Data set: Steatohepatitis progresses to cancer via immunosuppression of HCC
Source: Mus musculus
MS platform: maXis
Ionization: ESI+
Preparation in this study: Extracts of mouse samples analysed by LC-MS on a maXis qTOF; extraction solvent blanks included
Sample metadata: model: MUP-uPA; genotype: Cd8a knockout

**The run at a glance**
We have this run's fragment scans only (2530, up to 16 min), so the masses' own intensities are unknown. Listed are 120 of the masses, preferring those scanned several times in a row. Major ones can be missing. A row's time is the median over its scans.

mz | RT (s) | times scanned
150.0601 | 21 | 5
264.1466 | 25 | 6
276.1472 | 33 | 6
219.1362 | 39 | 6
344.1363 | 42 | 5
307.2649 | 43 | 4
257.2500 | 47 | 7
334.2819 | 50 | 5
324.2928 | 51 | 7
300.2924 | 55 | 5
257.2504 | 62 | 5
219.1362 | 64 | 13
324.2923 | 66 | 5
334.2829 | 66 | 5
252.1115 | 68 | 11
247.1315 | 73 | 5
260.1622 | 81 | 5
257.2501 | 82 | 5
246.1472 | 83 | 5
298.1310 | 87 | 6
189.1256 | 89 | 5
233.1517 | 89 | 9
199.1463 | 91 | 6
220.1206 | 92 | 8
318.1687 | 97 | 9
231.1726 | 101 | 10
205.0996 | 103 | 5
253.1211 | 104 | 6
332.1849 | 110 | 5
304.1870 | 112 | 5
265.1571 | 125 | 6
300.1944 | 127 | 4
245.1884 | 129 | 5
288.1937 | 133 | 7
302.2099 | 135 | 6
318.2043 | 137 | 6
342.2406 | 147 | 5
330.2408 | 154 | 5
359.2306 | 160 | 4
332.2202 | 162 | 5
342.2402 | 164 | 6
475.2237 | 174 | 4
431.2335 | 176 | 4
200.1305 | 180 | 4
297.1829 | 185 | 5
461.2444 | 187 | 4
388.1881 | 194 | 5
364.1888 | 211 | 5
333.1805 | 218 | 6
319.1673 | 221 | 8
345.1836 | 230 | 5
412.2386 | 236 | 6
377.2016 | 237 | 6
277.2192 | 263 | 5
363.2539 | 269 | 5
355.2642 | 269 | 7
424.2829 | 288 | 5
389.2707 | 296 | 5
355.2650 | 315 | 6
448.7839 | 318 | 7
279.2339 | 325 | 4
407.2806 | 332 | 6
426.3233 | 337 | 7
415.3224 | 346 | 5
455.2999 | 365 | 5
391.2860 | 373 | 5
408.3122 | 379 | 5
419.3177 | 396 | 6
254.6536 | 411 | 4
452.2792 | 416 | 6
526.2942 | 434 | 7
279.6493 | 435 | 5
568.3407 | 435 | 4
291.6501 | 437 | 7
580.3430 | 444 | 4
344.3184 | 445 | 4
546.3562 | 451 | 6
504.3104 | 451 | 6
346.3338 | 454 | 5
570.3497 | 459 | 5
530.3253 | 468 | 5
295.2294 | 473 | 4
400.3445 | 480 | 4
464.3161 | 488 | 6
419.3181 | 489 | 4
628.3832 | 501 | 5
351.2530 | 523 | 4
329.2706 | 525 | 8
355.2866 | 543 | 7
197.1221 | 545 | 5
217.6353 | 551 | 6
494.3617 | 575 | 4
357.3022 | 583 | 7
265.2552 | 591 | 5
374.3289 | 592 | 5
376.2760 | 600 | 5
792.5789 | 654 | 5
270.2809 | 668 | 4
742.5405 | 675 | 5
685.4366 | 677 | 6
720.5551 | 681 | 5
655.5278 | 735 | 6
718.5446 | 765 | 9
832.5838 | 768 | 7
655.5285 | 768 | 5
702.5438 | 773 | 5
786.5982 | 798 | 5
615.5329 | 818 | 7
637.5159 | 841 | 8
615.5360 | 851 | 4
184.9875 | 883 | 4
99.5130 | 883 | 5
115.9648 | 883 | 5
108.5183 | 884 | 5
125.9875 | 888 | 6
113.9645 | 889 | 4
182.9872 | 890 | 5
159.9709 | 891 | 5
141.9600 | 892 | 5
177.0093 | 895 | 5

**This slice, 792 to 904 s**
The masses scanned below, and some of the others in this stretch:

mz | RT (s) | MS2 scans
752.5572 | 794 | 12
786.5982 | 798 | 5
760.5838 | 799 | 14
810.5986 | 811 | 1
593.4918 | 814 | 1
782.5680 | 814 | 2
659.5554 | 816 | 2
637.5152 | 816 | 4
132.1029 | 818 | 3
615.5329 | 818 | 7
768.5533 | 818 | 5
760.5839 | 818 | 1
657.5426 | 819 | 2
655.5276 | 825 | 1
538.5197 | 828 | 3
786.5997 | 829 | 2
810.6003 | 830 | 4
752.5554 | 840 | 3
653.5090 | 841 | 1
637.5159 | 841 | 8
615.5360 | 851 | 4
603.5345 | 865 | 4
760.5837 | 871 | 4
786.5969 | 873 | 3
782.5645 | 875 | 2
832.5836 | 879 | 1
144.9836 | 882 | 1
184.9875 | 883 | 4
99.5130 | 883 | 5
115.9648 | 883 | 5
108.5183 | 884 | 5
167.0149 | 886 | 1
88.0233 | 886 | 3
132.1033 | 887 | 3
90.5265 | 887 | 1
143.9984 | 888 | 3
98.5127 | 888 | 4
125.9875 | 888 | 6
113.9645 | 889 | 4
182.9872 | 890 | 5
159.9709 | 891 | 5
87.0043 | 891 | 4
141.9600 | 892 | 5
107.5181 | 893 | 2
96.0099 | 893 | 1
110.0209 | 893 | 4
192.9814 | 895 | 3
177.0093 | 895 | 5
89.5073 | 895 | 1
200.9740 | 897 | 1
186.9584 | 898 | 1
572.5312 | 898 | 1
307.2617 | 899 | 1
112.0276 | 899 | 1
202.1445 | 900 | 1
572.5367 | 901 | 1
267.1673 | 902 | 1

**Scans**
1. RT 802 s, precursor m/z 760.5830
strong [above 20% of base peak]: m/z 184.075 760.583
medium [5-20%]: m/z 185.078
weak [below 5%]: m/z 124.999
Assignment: Ion C42H83NO8P+, likely [M+H]+ of C42H82NO8P; structure open.

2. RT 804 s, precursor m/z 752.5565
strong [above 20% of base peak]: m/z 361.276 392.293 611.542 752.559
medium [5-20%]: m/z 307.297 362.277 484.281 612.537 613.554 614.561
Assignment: Ion formula C43H79NO7P+; adduct and structure open.
Peak formulas, by exact mass:
- 361.276 C23H37O3+
- 484.281 C25H43NO6P+
- 611.542 C41H71O3+
- 752.559 C43H79NO7P+ (precursor)

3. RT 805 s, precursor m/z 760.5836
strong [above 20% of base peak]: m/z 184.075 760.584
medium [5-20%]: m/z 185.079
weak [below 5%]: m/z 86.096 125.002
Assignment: Fragments are those of a phosphatidylcholine. Mass fits PC 34:1, C42H82NO8P, as [M+H]+.

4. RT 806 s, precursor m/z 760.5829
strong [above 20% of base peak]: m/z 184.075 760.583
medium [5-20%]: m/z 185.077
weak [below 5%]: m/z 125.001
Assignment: Level 3: PC 34:1 | C42H82NO8P | [M+H]+.
Peak formulas, by exact mass:
- 125.001 C2H6O4P+
- 760.583 C42H83NO8P+ (precursor)

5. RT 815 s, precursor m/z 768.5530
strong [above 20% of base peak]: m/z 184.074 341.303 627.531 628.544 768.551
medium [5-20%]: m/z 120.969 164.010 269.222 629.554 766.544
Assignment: Ion formula C43H79NO8P+; adduct and structure open.
Peak formulas, by exact mass:
- 120.969 C2H2O4P+
- 164.010 C4H7NO4P+
- 184.074 C5H15NO4P+
- 628.544 C37H75NO4P+
- 629.554 C41H73O4+
- 768.551 C43H79NO8P+ (precursor)

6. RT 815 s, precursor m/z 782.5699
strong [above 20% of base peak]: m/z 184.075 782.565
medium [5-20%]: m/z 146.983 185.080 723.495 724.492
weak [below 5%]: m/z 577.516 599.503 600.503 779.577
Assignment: Ion formula C42H82NNaO8P+; adduct and structure open.
Peak formulas, by exact mass:
- 600.503 C36H67NNaO4+
- 723.495 C39H73NaO8P+ (C3H9N lost)
- 724.492 C38H72NNaO8P+ (C4H10 lost)
- 782.565 C42H82NNaO8P+ (precursor)

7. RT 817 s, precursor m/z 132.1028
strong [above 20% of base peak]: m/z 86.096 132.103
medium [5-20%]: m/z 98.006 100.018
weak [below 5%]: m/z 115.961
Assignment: Ion C6H14NO2+, likely [M+H]+ of C6H13NO2; structure open.
Chance of each structure for C6H13NO2 [M+H]+:
- 0.30 Isoleucine, CCC(C)C(N)C(=O)O
- 0.06 Leucine, CC(C)CC(N)C(=O)O
- 0.64 not listed
Peak formulas, by exact mass:
- 86.096 C5H12N+ (CH2O2 lost)
- 132.103 C6H14NO2+ (precursor)

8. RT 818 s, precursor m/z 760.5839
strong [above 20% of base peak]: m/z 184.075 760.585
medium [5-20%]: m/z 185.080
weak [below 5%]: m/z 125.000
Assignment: phosphatidylcholine; PC 34:1; C42H82NO8P; [M+H]+.

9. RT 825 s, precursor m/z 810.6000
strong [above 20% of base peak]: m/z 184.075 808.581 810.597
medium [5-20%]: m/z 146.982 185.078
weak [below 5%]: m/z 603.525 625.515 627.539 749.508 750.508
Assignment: Ion C46H85NO8P+, likely [M+H]+ of C46H84NO8P; structure open.

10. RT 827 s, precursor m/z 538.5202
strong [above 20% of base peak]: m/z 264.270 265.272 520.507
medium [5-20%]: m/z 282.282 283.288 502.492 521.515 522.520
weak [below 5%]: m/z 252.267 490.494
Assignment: [M+H]+ of Cer 18:1;O2/16:0, C34H67NO3 (rule-based lipid annotation).
Peak formulas, by exact mass:
- 264.270 C18H34N+
- 282.282 C18H36NO+
- 520.507 C34H66NO2+ (H2O lost)

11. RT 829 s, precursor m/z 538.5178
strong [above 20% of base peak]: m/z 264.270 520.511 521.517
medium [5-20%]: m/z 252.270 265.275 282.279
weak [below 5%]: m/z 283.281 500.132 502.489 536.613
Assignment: The fragments point to ceramide: Cer 18:1;O2/16:0, C34H67NO3, [M+H]+.
Peak formulas, by exact mass:
- 252.270 C17H34N+
- 264.270 C18H34N+
- 282.279 C18H36NO+
- 520.511 C34H66NO2+ (H2O lost)

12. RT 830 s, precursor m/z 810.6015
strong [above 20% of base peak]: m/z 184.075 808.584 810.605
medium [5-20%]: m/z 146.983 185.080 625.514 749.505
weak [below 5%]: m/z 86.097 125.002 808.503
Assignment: Ion C46H85NO8P+, likely [M+H]+ of C46H84NO8P; structure open. Class: Glycerophospholipids.
Peak formulas, by exact mass:
- 86.097 C5H12N+
- 810.605 C46H85NO8P+ (precursor)

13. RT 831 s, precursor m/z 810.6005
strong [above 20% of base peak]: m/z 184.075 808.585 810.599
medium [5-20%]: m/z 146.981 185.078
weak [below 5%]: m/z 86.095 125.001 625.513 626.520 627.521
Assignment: Ion C46H85NO8P+, likely [M+H]+ of C46H84NO8P; structure open.
Peak formulas, by exact mass:
- 125.001 C2H6O4P+
- 810.599 C46H85NO8P+ (precursor)

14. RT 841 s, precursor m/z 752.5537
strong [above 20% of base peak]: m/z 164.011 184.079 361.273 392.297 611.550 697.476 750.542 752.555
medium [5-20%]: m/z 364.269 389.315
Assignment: Tentative composition C43H79NO7P+.
Peak formulas, by exact mass:
- 164.011 C4H7NO4P+
- 184.079 C12H10NO+
- 361.273 C23H37O3+
- 752.555 C43H79NO7P+ (precursor)

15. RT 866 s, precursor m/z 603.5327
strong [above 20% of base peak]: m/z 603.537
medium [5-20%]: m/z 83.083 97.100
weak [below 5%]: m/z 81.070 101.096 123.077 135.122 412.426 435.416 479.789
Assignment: Tentative composition C39H71O4+.

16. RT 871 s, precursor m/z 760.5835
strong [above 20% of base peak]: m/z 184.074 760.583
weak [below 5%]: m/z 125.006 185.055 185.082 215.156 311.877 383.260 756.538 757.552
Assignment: [M+H]+ of PC 34:1, C42H82NO8P (rule-based lipid annotation). Only the total of carbons and double bonds is known.
Peak formulas, by exact mass:
- 184.074 C5H15NO4P+
- 760.583 C42H83NO8P+ (precursor)

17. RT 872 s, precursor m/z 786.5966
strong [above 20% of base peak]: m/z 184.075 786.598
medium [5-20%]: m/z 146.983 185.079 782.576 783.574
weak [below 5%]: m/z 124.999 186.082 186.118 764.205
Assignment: Ion formula C44H85NO8P+; adduct and structure open.
Peak formulas, by exact mass:
- 146.983 C4H4O4P+
- 786.598 C44H85NO8P+ (precursor)

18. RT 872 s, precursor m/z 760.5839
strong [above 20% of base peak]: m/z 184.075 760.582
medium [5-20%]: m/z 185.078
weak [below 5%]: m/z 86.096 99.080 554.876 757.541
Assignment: [M+H]+ of PC 34:1, C42H82NO8P (rule-based lipid annotation).

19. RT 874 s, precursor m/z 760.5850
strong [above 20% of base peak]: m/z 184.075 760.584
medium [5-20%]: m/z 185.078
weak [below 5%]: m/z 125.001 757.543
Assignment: [M+H]+ of PC 34:1, C42H82NO8P (rule-based lipid annotation).
Peak formulas, by exact mass:
- 125.001 C2H6O4P+
- 760.584 C42H83NO8P+ (precursor)

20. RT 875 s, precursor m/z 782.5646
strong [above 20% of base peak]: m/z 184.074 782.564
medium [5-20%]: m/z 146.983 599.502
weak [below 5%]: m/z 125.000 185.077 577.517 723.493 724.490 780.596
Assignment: Ion formula C42H82NNaO8P+; adduct and structure open. Class: Glycerophospholipids.
Peak formulas, by exact mass:
- 723.493 C39H73NaO8P+ (C3H9N lost)
- 782.564 C42H82NNaO8P+ (precursor)

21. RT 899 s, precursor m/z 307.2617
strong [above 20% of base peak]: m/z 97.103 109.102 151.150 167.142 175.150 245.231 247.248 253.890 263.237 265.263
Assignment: Tentative composition C18H36NaO2+. Another ion of the same compound would help confirm this. Much of the strong signal is not assigned to this ion.

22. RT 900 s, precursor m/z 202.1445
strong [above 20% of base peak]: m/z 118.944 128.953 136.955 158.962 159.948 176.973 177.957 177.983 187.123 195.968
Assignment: Tentative composition C10H20NO3+. Much of the strong signal is not assigned to this ion.

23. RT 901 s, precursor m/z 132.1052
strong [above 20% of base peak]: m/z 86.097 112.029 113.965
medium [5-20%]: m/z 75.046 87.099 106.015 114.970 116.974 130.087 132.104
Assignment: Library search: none. Formula: undetermined. Small ions: 75.046 C3H7O2+.

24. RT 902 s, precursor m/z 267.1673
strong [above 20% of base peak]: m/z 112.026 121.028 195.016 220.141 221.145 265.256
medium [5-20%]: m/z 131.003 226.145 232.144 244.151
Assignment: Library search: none. Formula: undetermined.

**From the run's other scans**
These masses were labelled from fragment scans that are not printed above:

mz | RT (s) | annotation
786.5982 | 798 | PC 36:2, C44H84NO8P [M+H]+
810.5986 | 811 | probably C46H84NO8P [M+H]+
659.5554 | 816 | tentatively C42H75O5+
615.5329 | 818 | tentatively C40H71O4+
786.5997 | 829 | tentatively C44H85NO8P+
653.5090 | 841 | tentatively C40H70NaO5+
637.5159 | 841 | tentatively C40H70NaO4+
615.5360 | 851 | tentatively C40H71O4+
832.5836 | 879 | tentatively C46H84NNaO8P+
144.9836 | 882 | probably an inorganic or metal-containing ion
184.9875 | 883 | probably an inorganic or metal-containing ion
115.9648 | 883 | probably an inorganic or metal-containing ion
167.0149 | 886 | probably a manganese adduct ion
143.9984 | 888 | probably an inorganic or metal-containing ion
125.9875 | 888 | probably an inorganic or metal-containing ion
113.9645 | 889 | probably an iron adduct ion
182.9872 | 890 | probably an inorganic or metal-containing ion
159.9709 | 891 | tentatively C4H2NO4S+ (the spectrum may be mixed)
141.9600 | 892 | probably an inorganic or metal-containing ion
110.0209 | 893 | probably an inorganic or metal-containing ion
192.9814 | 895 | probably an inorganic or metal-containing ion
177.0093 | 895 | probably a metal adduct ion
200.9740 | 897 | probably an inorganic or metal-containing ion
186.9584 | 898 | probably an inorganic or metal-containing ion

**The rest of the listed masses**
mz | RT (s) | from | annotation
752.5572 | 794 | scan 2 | C43H79NO7P+
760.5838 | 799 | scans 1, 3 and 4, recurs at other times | PC 34:1, C42H82NO8P [M+H]+ (perhaps background, or a peak's tail)
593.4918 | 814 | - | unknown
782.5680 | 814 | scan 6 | C42H82NNaO8P+
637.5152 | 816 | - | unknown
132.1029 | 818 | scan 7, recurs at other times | probably C6H13NO2 [M+H]+ (perhaps background, or a peak's tail)
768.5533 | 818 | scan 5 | C43H79NO8P+
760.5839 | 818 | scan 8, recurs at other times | PC 34:1, C42H82NO8P [M+H]+ (perhaps background, or a peak's tail)
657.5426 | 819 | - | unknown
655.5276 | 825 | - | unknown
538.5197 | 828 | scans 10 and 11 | Cer 18:1;O2/16:0, C34H67NO3 [M+H]+
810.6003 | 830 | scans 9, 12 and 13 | probably C46H84NO8P [M+H]+
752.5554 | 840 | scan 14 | tentatively C43H79NO7P+
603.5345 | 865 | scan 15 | tentatively C39H71O4+
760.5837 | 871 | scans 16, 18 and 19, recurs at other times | PC 34:1, C42H82NO8P [M+H]+ (perhaps background, or a peak's tail)
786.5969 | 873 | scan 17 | C44H85NO8P+
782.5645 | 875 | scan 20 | C42H82NNaO8P+
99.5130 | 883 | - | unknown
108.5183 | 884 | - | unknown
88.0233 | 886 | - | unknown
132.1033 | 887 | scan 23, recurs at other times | unknown (perhaps background, or a peak's tail)
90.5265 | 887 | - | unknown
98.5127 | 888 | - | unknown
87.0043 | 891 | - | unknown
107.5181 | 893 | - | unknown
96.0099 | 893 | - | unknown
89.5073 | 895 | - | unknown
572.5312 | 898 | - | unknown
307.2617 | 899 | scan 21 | tentatively C18H36NaO2+ (the spectrum may be mixed)
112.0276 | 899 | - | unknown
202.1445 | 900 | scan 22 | tentatively C10H20NO3+ (the spectrum may be mixed)
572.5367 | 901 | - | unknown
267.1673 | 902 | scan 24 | unknown